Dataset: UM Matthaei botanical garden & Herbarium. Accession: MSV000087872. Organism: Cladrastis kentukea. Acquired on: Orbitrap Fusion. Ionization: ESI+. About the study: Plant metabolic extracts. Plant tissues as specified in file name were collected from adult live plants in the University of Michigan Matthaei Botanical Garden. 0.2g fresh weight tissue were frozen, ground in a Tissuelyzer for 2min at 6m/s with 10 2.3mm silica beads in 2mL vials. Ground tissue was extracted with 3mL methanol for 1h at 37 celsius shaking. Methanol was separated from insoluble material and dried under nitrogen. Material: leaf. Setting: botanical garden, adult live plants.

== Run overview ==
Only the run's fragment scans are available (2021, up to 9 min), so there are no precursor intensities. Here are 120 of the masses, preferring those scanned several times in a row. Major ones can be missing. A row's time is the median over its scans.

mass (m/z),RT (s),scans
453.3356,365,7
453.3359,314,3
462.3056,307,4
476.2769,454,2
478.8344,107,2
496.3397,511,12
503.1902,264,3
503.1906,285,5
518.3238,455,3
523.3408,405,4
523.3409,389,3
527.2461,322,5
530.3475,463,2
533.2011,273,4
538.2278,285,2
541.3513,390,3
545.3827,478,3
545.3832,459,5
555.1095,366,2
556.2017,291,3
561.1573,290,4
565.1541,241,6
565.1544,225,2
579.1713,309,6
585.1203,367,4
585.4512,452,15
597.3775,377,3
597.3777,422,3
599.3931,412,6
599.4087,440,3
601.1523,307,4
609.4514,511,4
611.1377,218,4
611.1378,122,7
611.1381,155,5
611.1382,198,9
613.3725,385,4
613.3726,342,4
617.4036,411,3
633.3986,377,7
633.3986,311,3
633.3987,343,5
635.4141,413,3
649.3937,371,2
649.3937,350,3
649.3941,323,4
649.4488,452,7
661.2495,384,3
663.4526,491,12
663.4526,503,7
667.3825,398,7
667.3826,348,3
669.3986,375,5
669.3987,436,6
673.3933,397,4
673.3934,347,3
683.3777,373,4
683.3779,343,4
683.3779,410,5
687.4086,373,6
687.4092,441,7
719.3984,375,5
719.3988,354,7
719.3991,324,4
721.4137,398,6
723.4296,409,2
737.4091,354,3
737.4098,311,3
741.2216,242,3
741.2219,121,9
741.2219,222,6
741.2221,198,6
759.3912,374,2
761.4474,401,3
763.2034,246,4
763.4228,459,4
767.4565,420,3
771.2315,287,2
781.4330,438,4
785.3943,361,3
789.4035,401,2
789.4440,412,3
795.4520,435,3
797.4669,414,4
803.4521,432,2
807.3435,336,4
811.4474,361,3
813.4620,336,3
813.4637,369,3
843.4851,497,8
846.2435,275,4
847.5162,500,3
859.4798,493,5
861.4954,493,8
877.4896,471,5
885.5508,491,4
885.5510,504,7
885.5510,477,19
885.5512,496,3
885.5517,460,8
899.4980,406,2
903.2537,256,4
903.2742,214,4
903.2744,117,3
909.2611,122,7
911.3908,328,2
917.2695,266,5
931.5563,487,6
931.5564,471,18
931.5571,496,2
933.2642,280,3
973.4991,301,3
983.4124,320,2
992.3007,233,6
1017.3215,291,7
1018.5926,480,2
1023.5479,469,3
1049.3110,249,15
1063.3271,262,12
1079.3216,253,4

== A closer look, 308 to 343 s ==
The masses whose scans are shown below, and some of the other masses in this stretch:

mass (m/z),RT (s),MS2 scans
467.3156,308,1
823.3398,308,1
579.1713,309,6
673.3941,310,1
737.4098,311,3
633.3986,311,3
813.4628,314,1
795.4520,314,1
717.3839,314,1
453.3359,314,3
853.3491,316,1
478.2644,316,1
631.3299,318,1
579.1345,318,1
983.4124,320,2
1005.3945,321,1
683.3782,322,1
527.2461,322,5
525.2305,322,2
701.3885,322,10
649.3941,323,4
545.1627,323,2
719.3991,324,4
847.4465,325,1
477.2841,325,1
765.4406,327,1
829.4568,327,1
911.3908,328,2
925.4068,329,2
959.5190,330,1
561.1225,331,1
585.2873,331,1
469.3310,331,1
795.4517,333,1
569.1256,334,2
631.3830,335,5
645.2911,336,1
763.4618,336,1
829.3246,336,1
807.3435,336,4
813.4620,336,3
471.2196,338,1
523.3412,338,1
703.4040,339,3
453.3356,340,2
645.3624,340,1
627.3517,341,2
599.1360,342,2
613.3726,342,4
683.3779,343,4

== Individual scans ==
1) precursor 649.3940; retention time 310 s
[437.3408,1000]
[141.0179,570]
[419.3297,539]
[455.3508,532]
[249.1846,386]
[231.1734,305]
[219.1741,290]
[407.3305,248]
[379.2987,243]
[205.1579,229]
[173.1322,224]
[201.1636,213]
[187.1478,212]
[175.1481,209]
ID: Composition C36H57O10+; not identified further. Estimated probability 1.00.
Assigned peaks: 141.0179: C6H5O4+; 173.1322: C13H17+; 175.1481: C13H19+; 187.1478: C14H19+; 201.1636: C15H21+; 205.1579: C14H21O+; 219.1741: C15H23O+; 231.1734: C16H23O+; 249.1846: C16H25O2+; 379.2987: C27H39O+; 407.3305: C29H43O+; 419.3297: C30H43O+; 437.3408: C30H45O2+; 455.3508: C30H47O3+ (loss of C6H10O7)

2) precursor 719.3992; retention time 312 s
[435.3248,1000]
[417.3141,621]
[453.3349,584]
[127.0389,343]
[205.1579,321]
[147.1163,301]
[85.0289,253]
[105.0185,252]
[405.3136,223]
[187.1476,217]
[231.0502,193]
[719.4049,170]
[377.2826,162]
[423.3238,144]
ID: Composition C39H59O12+; not identified further. Estimated probability 0.99.
Assigned peaks: 85.0289: C4H5O2+; 105.0185: C3H5O4+; 127.0389: C6H7O3+; 147.1163: C11H15+; 187.1476: C14H19+; 205.1579: C14H21O+; 231.0502: C9H11O7+; 377.2826: C27H37O+; 405.3136: C29H41O+; 417.3141: C30H41O+; 423.3238: C29H43O2+; 435.3248: C30H43O2+; 453.3349: C30H45O3+; 719.4049: C39H59O12+ precursor

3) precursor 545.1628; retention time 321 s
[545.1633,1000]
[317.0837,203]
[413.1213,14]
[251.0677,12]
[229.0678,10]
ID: Likely formula C25H30O12 ([M+Na]+, ion C25H30NaO12+). Estimated probability 0.99. Likely class: Benzene and substituted derivatives.
Assigned peaks: 229.0678: C8H14NaO6+; 251.0677: C14H12NaO3+; 317.0837: C11H18NaO9+; 413.1213: C20H22NaO8+ (loss of C5H8O4); 545.1633: C25H30NaO12+ precursor

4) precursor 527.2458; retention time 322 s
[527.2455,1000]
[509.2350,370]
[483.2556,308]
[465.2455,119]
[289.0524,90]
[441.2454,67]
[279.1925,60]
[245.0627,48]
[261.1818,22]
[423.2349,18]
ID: Likely formula C24H40O11 ([M+Na]+, ion C24H40NaO11+). Estimated probability 0.74.
Assigned peaks: 245.0627: C8H14NaO7+; 261.1818: C15H26NaO2+; 279.1925: C15H28NaO3+; 289.0524: C9H14NaO9+; 423.2349: C21H36NaO7+ (loss of C3H4O4); 441.2454: C21H38NaO8+ (loss of C3H2O3); 465.2455: C23H38NaO8+ (loss of CH2O3); 483.2556: C23H40NaO9+ (loss of CO2); 509.2350: C24H38NaO10+ (loss of H2O); 527.2455: C24H40NaO11+ precursor

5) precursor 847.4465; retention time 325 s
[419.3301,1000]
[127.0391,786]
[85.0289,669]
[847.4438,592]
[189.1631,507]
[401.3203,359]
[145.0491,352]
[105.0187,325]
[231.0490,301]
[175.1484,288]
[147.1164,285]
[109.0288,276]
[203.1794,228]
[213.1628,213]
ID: Best ion formula, uncertain: C41H68NO17+. The selected precursor is its M+1 isotope peak. Estimated probability 0.66.

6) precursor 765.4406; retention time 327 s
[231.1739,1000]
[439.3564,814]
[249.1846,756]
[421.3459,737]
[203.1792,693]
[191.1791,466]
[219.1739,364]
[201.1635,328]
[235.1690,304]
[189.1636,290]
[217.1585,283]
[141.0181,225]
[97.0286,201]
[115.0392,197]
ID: Likely formula C41H64O13 ([M+H]+, ion C41H65O13+). Estimated probability 0.75.
Assigned peaks: 97.0286: C5H5O2+; 115.0392: C5H7O3+; 141.0181: C6H5O4+; 189.1636: C14H21+; 191.1791: C14H23+; 201.1635: C15H21+; 203.1792: C15H23+; 217.1585: C15H21O+; 219.1739: C15H23O+; 231.1739: C16H23O+; 235.1690: C15H23O2+; 249.1846: C16H25O2+; 421.3459: C30H45O+; 439.3564: C30H47O2+

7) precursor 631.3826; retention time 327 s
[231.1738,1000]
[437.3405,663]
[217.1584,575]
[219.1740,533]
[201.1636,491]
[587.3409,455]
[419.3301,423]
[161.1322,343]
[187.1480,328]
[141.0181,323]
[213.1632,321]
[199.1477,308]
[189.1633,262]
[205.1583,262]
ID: Composition C36H55O9+; not identified further. Estimated probability 1.00.
Assigned peaks: 141.0181: C6H5O4+; 161.1322: C12H17+; 187.1480: C14H19+; 189.1633: C14H21+; 199.1477: C15H19+; 201.1636: C15H21+; 205.1583: C14H21O+; 213.1632: C16H21+; 217.1584: C15H21O+; 219.1740: C15H23O+; 231.1738: C16H23O+; 419.3301: C30H43O+; 437.3405: C30H45O2+ (loss of C6H10O7)

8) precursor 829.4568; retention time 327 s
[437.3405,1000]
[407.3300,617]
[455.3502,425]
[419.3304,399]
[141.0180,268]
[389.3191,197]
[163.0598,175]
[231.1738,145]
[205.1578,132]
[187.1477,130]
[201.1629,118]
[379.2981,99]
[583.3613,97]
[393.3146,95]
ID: Likely formula C42H68O16 ([M+H]+, ion C42H69O16+). Estimated probability 0.92.
Assigned peaks: 141.0180: C6H5O4+; 163.0598: C6H11O5+; 187.1477: C14H19+; 201.1629: C15H21+; 205.1578: C14H21O+; 231.1738: C16H23O+; 379.2981: C27H39O+; 389.3191: C29H41+; 393.3146: C28H41O+; 407.3300: C29H43O+; 419.3304: C30H43O+; 437.3405: C30H45O2+; 455.3502: C30H47O3+

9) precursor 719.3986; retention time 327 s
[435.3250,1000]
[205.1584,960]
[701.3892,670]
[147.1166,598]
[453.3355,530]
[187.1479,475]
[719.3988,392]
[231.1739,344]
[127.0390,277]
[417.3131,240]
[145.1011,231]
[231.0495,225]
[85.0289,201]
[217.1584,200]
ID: Composition C39H59O12+; not identified further. Estimated probability 0.96.
Assigned peaks: 85.0289: C4H5O2+; 127.0390: C6H7O3+; 145.1011: C11H13+; 147.1166: C11H15+; 187.1479: C14H19+; 205.1584: C14H21O+; 217.1584: C15H21O+; 231.0495: C9H11O7+; 231.1739: C16H23O+; 417.3131: C30H41O+; 435.3250: C30H43O2+; 453.3355: C30H45O3+; 701.3892: C39H57O11+ (loss of H2O); 719.3988: C39H59O12+ precursor

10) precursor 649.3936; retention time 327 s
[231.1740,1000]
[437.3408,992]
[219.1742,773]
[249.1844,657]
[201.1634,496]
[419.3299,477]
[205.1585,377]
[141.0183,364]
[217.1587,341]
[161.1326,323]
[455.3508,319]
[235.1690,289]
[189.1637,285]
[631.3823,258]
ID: Composition C36H57O10+; not identified further. Estimated probability 1.00.
Assigned peaks: 141.0183: C6H5O4+; 161.1326: C12H17+; 189.1637: C14H21+; 201.1634: C15H21+; 205.1585: C14H21O+; 217.1587: C15H21O+; 219.1742: C15H23O+; 231.1740: C16H23O+; 235.1690: C15H23O2+; 249.1844: C16H25O2+; 419.3299: C30H43O+; 437.3408: C30H45O2+; 455.3508: C30H47O3+ (loss of C6H10O7); 631.3823: C36H55O9+ (loss of H2O)

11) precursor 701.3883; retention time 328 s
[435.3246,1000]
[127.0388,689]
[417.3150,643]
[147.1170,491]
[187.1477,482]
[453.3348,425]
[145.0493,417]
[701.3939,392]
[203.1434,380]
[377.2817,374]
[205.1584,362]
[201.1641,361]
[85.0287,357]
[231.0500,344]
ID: Best ion formula, uncertain: C39H57O11+. Estimated probability 0.90.
Assigned peaks: 85.0287: C4H5O2+; 127.0388: C6H7O3+; 145.0493: C6H9O4+; 147.1170: C11H15+; 187.1477: C14H19+; 201.1641: C15H21+; 203.1434: C14H19O+; 205.1584: C14H21O+; 231.0500: C9H11O7+; 417.3150: C30H41O+; 435.3246: C30H43O2+; 453.3348: C30H45O3+; 701.3939: C39H57O11+ precursor

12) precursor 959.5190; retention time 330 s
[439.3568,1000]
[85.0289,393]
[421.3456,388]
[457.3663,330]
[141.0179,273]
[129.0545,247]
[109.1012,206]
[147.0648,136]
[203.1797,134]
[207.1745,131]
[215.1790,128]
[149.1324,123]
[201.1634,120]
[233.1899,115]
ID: Likely formula C48H78O19 ([M+H]+, ion C48H79O19+). Estimated probability 0.99.
Assigned peaks: 85.0289: C4H5O2+; 109.1012: C8H13+; 129.0545: C6H9O3+; 141.0179: C6H5O4+; 147.0648: C6H11O4+; 149.1324: C11H17+; 201.1634: C15H21+; 203.1797: C15H23+; 207.1745: C14H23O+; 215.1790: C16H23+; 233.1899: C16H25O+; 421.3456: C30H45O+; 439.3568: C30H47O2+; 457.3663: C30H49O3+
Structure candidates for C48H78O19 [M+H]+, most likely first: CC1OC(OC2C(OC3C(OC4CCC5(C)C(CCC6(C)C5CC=C5C7CC(C)(CO)CC(O)C7(C)CCC56C)C4(C)CO)OC(C(=O)O)C(O)C3O)OC(CO)C(O)C2O)C(O)C(O)C1O (0.20); soyasaponin A3, CC1OC(OC2C(OC3C(OC4CCC5(C)C(CCC6(C)C5CC=C5C7CC(C)(C)C(O)C(O)C7(C)CCC56C)C4(C)CO)OC(C(=O)O)C(O)C3O)OC(CO)C(O)C2O)C(O)C(O)C1O (0.10); something else (0.70)

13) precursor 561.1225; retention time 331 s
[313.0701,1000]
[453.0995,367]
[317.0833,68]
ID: Best ion formula, uncertain: C26H25O14+. Estimated probability 0.52.
Assigned peaks: 313.0701: C17H13O6+

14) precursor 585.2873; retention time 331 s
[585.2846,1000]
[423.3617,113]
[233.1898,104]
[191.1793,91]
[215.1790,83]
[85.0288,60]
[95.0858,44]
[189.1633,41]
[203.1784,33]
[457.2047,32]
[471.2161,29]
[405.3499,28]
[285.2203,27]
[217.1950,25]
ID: Best ion formula, uncertain: C27H46NaO12+. A better scan would help confirm this. Estimated probability 0.80.
Assigned peaks: 85.0288: C4H5O2+; 95.0858: C7H11+; 189.1633: C14H21+; 191.1793: C14H23+; 203.1784: C15H23+; 215.1790: C16H23+; 217.1950: C16H25+; 233.1898: C16H25O+; 285.2203: C20H29O+; 585.2846: C27H46NaO12+ precursor

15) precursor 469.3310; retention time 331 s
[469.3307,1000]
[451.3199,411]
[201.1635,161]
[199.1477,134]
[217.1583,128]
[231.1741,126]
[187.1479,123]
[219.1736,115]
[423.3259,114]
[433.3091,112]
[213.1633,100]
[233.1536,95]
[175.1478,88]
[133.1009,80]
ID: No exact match. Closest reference: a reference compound, C=C(C)C1CCC2(C(=O)O)CCC3(C)C(CCC4C5(C)CCC(=O)C(C)(C)C5C(O)CC43C)C12 ([M+H]+ 471.3469), shifted by -2.0157 (-H2). Formula C30H44O4, [M+H]+. The formula is firmer than the structure.
Assigned peaks: 133.1009: C10H13+; 175.1478: C13H19+; 187.1479: C14H19+; 199.1477: C15H19+; 201.1635: C15H21+; 213.1633: C16H21+; 217.1583: C15H21O+; 219.1736: C15H23O+; 231.1741: C16H23O+; 433.3091: C30H41O2+ (loss of 2 H2O); 451.3199: C30H43O3+ (loss of H2O); 469.3307: C30H45O4+ precursor

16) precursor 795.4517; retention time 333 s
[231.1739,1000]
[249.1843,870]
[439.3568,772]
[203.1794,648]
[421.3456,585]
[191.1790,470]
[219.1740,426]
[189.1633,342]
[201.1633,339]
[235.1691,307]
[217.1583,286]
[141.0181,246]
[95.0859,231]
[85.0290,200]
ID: Likely Wedelin, CC1(C)CCC2(C(=O)OC3OC(CO)C(O)C(O)C3O)CCC3(C)C(=CCC4C5(C)CCC(OC6OC(C(=O)O)C(O)C(O)C6O)C(C)(C)C5CCC43C)C2C1 or a close isomer (C42H66O14, [M+H]+). Estimated probability 0.76.
Assigned peaks: 85.0290: C4H5O2+; 95.0859: C7H11+; 141.0181: C6H5O4+; 189.1633: C14H21+; 191.1790: C14H23+; 201.1633: C15H21+; 203.1794: C15H23+; 217.1583: C15H21O+; 219.1740: C15H23O+; 231.1739: C16H23O+; 235.1691: C15H23O2+; 249.1843: C16H25O2+; 421.3456: C30H45O+; 439.3568: C30H47O2+

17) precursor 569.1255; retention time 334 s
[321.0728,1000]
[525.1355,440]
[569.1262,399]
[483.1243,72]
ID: Likely 6''-O-Malonylwistin, COc1ccc(-c2coc3cc(OC4OC(COC(=O)CC(=O)O)C(O)C(O)C4O)c(OC)cc3c2=O)cc1 or a close isomer (C26H26O13, [M+Na]+). Estimated probability 0.84.
Assigned peaks: 321.0728: C17H14NaO5+; 483.1243: C23H24NaO10+ (loss of C3H2O3); 525.1355: C25H26NaO11+ (loss of CO2); 569.1262: C26H26NaO13+ precursor
Structure candidates for C26H26O13 [M+Na]+, most likely first: 6''-O-Malonylwistin, COc1ccc(-c2coc3cc(OC4OC(COC(=O)CC(=O)O)C(O)C(O)C4O)c(OC)cc3c2=O)cc1 (0.17); something else (0.83)

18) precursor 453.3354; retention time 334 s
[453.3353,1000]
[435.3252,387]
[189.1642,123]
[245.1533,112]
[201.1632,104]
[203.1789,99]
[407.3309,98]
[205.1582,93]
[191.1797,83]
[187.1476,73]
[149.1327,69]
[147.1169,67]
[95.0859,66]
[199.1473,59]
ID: Composition C30H45O3+; not identified further. May be an in-source fragment. Estimated probability 1.00.
Assigned peaks: 95.0859: C7H11+; 147.1169: C11H15+; 149.1327: C11H17+; 187.1476: C14H19+; 189.1642: C14H21+; 191.1797: C14H23+; 199.1473: C15H19+; 201.1632: C15H21+; 203.1789: C15H23+; 205.1582: C14H21O+; 245.1533: C16H21O2+; 407.3309: C29H43O+ (loss of CH2O2); 435.3252: C30H43O2+ (loss of H2O); 453.3353: C30H45O3+ precursor

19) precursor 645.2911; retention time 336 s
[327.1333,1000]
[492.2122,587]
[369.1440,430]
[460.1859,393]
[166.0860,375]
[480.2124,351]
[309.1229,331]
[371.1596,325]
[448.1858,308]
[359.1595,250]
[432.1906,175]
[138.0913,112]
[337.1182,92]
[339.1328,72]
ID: [M+H]+ of C35H40N4O8; a weak lead is C=CC1=C(C)C(CC2=NC(=C3c4[nH]c(Cc5[nH]c(C=O)c(C)c5CCO)c(C)c4C(=O)C3C(=O)OC)C(CCC(=O)O)C2C)NC1=O or something close to it. Estimated probability 0.51.
Assigned peaks: 138.0913: C8H12NO+; 166.0860: C9H12NO2+; 309.1229: C18H17N2O3+; 327.1333: C18H19N2O4+; 337.1182: C19H17N2O4+; 339.1328: C19H19N2O4+; 359.1595: C19H23N2O5+; 369.1440: C20H21N2O5+; 371.1596: C20H23N2O5+; 432.1906: C25H26N3O4+; 448.1858: C25H26N3O5+ (loss of C10H15NO3); 460.1859: C26H26N3O5+ (loss of C9H15NO3); 480.2124: C26H30N3O6+ (loss of C9H11NO2); 492.2122: C27H30N3O6+ (loss of C8H11NO2)
Structure candidates for C35H40N4O8 [M+H]+, most likely first: C=CC1=C(C)C(CC2=NC(=C3c4[nH]c(Cc5[nH]c(C=O)c(C)c5CCO)c(C)c4C(=O)C3C(=O)OC)C(CCC(=O)O)C2C)NC1=O (0.30); something else (0.70)

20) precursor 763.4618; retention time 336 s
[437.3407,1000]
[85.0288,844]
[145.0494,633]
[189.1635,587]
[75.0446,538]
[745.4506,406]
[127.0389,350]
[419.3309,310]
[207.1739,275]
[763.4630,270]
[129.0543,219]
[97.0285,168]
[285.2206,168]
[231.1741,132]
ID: Saikosaponin A, CC1OC(OC2CCC3(C)C(CCC4(C)C3C=CC35OCC6(CCC(C)(C)CC63)C(O)CC45C)C2(C)CO)C(O)C(OC2OC(CO)C(O)C(O)C2O)C1O or a close isomer (C42H68O13, [M+H-H2O]+). Estimated probability 0.93.
Assigned peaks: 75.0446: C3H7O2+; 85.0288: C4H5O2+; 97.0285: C5H5O2+; 127.0389: C6H7O3+; 129.0543: C6H9O3+; 145.0494: C6H9O4+; 189.1635: C14H21+; 207.1739: C14H23O+; 231.1741: C16H23O+; 285.2206: C20H29O+; 419.3309: C30H43O+; 437.3407: C30H45O2+; 745.4506: C42H65O11+ (loss of H2O); 763.4630: C42H67O12+ precursor
Structure candidates, most likely first: Saikosaponin A, CC1OC(OC2CCC3(C)C(CCC4(C)C3C=CC35OCC6(CCC(C)(C)CC63)C(O)CC45C)C2(C)CO)C(O)C(OC2OC(CO)C(O)C(O)C2O)C1O as [M+H-H2O]+ (0.44); Saikosaponin b2, CC1OC(OC2CCC3(C)C(CCC4(C)C3C=CC3=C5CC(C)(C)CCC5(CO)C(O)CC34C)C2(C)CO)C(O)C(OC2OC(CO)C(O)C(O)C2O)C1O as [M+H-H2O]+ (0.06); CC1OC(O)C(OC2CCC3(C)C(CCC4(C)C3C=CC35OCC6(CCC(C)(C)CC63)C(O)CC45C)C2(C)CO)C(OC2OC(CO)C(O)C(O)C2O)C1O as [M+H-H2O]+ (0.04); CC1OC(OC2CCC3(C)C(C2)C(C)(CO)CC2(C)C3C=CC34OCC5(CCC(C)(C)CC53)C(O)CC24C)C(O)C(OC2OC(CO)C(O)C(O)C2O)C1O as [M+H-H2O]+ (0.04); CC1OC(OC2CCC3(C)C(CCC4(C)C3C=CC35OCC6(C=CC(C)(C)CC63)CCC45C)C2(C)CO)C(O)C(OC2OC(CO)C(O)C(O)C2O)C1O as [M+H]+ (in silico) (0.03); something else (0.39)

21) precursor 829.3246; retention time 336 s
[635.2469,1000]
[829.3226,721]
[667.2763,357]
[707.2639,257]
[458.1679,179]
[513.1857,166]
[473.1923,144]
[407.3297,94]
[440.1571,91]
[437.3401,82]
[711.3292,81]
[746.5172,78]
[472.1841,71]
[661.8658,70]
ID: [M+Na]+ of C41H50N4O13; a weak lead is C=CC1=C(C)C(Cc2[nH]c(C3c4[nH]c(Cc5[nH]c(C=O)c(C)c5CCOC5OC(CO)C(O)C(O)C5O)c(C)c4C(=O)C3C(=O)OC)c(CCC(=O)O)c2C)NC1=O or something close to it. Estimated probability 0.52.
Assigned peaks: 440.1571: C24H23N3NaO4+; 458.1679: C24H25N3NaO5+; 472.1841: C25H27N3NaO5+; 707.2639: C36H44NaO13+ (loss of C5H6N4); 829.3226: C41H50N4NaO13+ precursor
Structure candidates for C41H50N4O13 [M+Na]+, most likely first: C=CC1=C(C)C(Cc2[nH]c(C3c4[nH]c(Cc5[nH]c(C=O)c(C)c5CCOC5OC(CO)C(O)C(O)C5O)c(C)c4C(=O)C3C(=O)OC)c(CCC(=O)O)c2C)NC1=O (0.33); C=CC1=C(C)C(Cc2[nH]c(C3c4[nH]c(Cc5[nH]c(C=O)c(C)c5CCO)c(C)c4C(=O)C3C(=O)OC)c(CCC(=O)OC3OC(CO)C(O)C(O)C3O)c2C)NC1=O (in silico) (0.03); something else (0.64)

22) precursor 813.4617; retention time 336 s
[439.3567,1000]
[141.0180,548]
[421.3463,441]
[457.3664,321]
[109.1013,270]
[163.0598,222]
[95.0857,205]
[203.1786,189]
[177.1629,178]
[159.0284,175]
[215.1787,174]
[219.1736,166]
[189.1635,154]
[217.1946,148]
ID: [M+H]+ of C42H68O15; a weak lead is Kudzusaponin SA1, CC1(C)CC2C3=CCC4C5(C)CCC(OC6OC(C(=O)O)C(O)C(O)C6OC6OC(CO)C(O)C(O)C6O)C(C)(CO)C5CCC4(C)C3(C)CCC2(C)C(O)C1O or something close to it. Estimated probability 0.52.
Assigned peaks: 95.0857: C7H11+; 109.1013: C8H13+; 141.0180: C6H5O4+; 159.0284: C6H7O5+; 163.0598: C6H11O5+; 177.1629: C13H21+; 189.1635: C14H21+; 203.1786: C15H23+; 215.1787: C16H23+; 217.1946: C16H25+; 219.1736: C15H23O+; 421.3463: C30H45O+; 439.3567: C30H47O2+; 457.3664: C30H49O3+
Structure candidates for C42H68O15 [M+H]+, most likely first: Kudzusaponin SA1, CC1(C)CC2C3=CCC4C5(C)CCC(OC6OC(C(=O)O)C(O)C(O)C6OC6OC(CO)C(O)C(O)C6O)C(C)(CO)C5CCC4(C)C3(C)CCC2(C)C(O)C1O (0.16); something else (0.84)

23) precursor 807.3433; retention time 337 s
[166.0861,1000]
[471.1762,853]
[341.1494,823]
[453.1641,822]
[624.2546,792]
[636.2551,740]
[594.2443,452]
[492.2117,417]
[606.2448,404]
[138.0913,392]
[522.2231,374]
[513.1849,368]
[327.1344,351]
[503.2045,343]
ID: Appears at about the same time as scan 21, and together they fit one molecule, C41H50N4O13, as [M+Na]+ there and [M+H]+ here. [M+H]+ of C41H50N4O13; a weak lead is C=CC1=C(C)C(Cc2[nH]c(C3c4[nH]c(Cc5[nH]c(C=O)c(C)c5CCOC5OC(CO)C(O)C(O)C5O)c(C)c4C(=O)C3C(=O)OC)c(CCC(=O)O)c2C)NC1=O or something close to it. Estimated probability 0.50.
Assigned peaks: 138.0913: C8H12NO+; 166.0861: C9H12NO2+; 327.1344: C18H19N2O4+; 341.1494: C19H21N2O4+; 453.1641: C24H25N2O7+; 471.1762: C24H27N2O8+; 492.2117: C27H30N3O6+; 513.1849: C26H29N2O9+; 522.2231: C28H32N3O7+; 594.2443: C31H36N3O9+; 606.2448: C32H36N3O9+; 624.2546: C32H38N3O10+ (loss of C9H13NO3); 636.2551: C33H38N3O10+ (loss of C8H13NO3)
Structure candidates for C41H50N4O13 [M+H]+, most likely first: C=CC1=C(C)C(Cc2[nH]c(C3c4[nH]c(Cc5[nH]c(C=O)c(C)c5CCOC5OC(CO)C(O)C(O)C5O)c(C)c4C(=O)C3C(=O)OC)c(CCC(=O)O)c2C)NC1=O (0.10); something else (0.90)

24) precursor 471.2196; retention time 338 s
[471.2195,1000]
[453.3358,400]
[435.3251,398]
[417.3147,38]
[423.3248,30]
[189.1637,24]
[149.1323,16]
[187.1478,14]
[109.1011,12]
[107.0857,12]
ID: Best ion formula, uncertain: C21H36NaO10+. A better scan would help confirm this.

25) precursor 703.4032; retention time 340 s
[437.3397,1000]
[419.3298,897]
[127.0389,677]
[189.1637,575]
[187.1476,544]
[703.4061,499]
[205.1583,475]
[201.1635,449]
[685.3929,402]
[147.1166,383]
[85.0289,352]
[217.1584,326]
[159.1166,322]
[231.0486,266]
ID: Best ion formula, uncertain: C39H59O11+. Estimated probability 0.81.
Assigned peaks: 85.0289: C4H5O2+; 127.0389: C6H7O3+; 147.1166: C11H15+; 159.1166: C12H15+; 187.1476: C14H19+; 189.1637: C14H21+; 201.1635: C15H21+; 205.1583: C14H21O+; 217.1584: C15H21O+; 419.3298: C30H43O+; 437.3397: C30H45O2+; 685.3929: C39H57O10+ (loss of H2O); 703.4061: C39H59O11+ precursor

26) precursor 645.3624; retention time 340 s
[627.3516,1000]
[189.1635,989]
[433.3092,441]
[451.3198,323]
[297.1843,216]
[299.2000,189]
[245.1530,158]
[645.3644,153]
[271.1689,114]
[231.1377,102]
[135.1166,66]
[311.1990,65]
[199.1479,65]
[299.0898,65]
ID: Composition C36H53O10+; not identified further. Estimated probability 0.98.
Assigned peaks: 135.1166: C10H15+; 189.1635: C14H21+; 199.1479: C15H19+; 231.1377: C15H19O2+; 245.1530: C16H21O2+; 271.1689: C18H23O2+; 297.1843: C20H25O2+; 299.2000: C20H27O2+; 311.1990: C21H27O2+; 433.3092: C30H41O2+; 451.3198: C30H43O3+ (loss of C6H10O7); 627.3516: C36H51O9+ (loss of H2O); 645.3644: C36H53O10+ precursor

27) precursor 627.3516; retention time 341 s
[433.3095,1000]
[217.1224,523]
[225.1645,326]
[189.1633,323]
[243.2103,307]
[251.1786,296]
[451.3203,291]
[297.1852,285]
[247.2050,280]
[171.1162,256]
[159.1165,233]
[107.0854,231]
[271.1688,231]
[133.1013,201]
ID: Best ion formula, uncertain: C36H51O9+. Estimated probability 0.88.
Assigned peaks: 107.0854: C8H11+; 133.1013: C10H13+; 159.1165: C12H15+; 171.1162: C13H15+; 189.1633: C14H21+; 217.1224: C14H17O2+; 225.1645: C17H21+; 243.2103: C18H27+; 247.2050: C17H27O+; 251.1786: C19H23+; 271.1688: C18H23O2+; 297.1852: C20H25O2+; 433.3095: C30H41O2+ (loss of C6H10O7); 451.3203: C30H43O3+ (loss of C6H8O6)

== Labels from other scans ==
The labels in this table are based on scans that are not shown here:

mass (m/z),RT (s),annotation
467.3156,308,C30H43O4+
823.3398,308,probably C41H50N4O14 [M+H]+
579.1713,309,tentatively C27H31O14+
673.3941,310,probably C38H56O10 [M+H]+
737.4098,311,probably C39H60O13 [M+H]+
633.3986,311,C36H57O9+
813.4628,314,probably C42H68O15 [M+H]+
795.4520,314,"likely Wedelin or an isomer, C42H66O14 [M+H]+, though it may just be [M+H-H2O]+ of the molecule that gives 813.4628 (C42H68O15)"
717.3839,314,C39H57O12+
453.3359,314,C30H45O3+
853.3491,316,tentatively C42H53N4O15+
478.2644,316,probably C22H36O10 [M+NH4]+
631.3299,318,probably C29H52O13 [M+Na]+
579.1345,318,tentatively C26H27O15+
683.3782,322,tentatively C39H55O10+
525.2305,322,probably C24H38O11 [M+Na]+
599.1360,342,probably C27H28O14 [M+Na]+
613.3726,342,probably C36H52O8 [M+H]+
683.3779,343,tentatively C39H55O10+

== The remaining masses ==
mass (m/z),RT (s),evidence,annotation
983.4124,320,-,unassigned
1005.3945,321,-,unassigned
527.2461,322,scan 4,probably C24H40O11 [M+Na]+
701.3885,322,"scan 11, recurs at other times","tentatively C39H57O11+ (perhaps background, or a peak's tail)"
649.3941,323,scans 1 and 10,C36H57O10+
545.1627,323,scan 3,probably C25H30O12 [M+Na]+
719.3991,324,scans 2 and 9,C39H59O12+
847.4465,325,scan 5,perhaps an isotope peak of C41H68NO17+
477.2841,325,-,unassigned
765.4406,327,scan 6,probably C41H64O13 [M+H]+
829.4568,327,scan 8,probably C42H68O16 [M+H]+
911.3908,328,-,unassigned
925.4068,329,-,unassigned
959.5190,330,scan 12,probably C48H78O19 [M+H]+
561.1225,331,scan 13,tentatively C26H25O14+
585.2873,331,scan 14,tentatively C27H46NaO12+
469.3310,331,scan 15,probably C30H44O4 [M+H]+
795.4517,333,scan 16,"likely Wedelin or an isomer, C42H66O14 [M+H]+"
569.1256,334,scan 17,"likely 6''-O-Malonylwistin or an isomer, C26H26O13 [M+Na]+"
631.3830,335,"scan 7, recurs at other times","C36H55O9+ (perhaps background, or a peak's tail)"
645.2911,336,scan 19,"tentatively C=CC1=C(C)C(CC2=NC(=C3c4[nH]c(Cc5[nH]c(C=O)c(C)c5CCO)c(C)c4C(=O)C3C(=O)OC)C(CCC(=O)O)C2C)NC1=O or an isomer, C35H40N4O8 [M+H]+"
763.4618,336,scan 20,"Saikosaponin A or an isomer, C42H68O13 [M+H-H2O]+"
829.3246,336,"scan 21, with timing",probably [M+Na]+ of the molecule that gives 807.3435 (C41H50N4O13)
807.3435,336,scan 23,"tentatively C=CC1=C(C)C(Cc2[nH]c(C3c4[nH]c(Cc5[nH]c(C=O)c(C)c5CCOC5OC(CO)C(O)C(O)C5O)c(C)c4C(=O)C3C(=O)OC)c(CCC(=O)O)c2C)NC1=O or an isomer, C41H50N4O13 [M+H]+"
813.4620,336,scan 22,"tentatively Kudzusaponin SA1 or an isomer, C42H68O15 [M+H]+"
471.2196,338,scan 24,tentatively C21H36NaO10+
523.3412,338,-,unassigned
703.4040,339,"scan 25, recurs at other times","tentatively C39H59O11+ (perhaps background, or a peak's tail)"
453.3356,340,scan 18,C30H45O3+
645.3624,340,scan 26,C36H53O10+
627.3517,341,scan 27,tentatively C36H51O9+

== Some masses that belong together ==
- At 336 s, 2 masses probably come from one molecule, tentatively C=CC1=C(C)C(Cc2[nH]c(C3c4[nH]c(Cc5[nH]c(C=O)c(C)c5CCOC5OC(CO)C(O)C(O)C5O)c(C)c4C(=O)C3C(=O)OC)c(CCC(=O)O)c2C)NC1=O or an isomer (C41H50N4O13): 807.3435 [M+H]+ and 829.3246 [M+Na]+.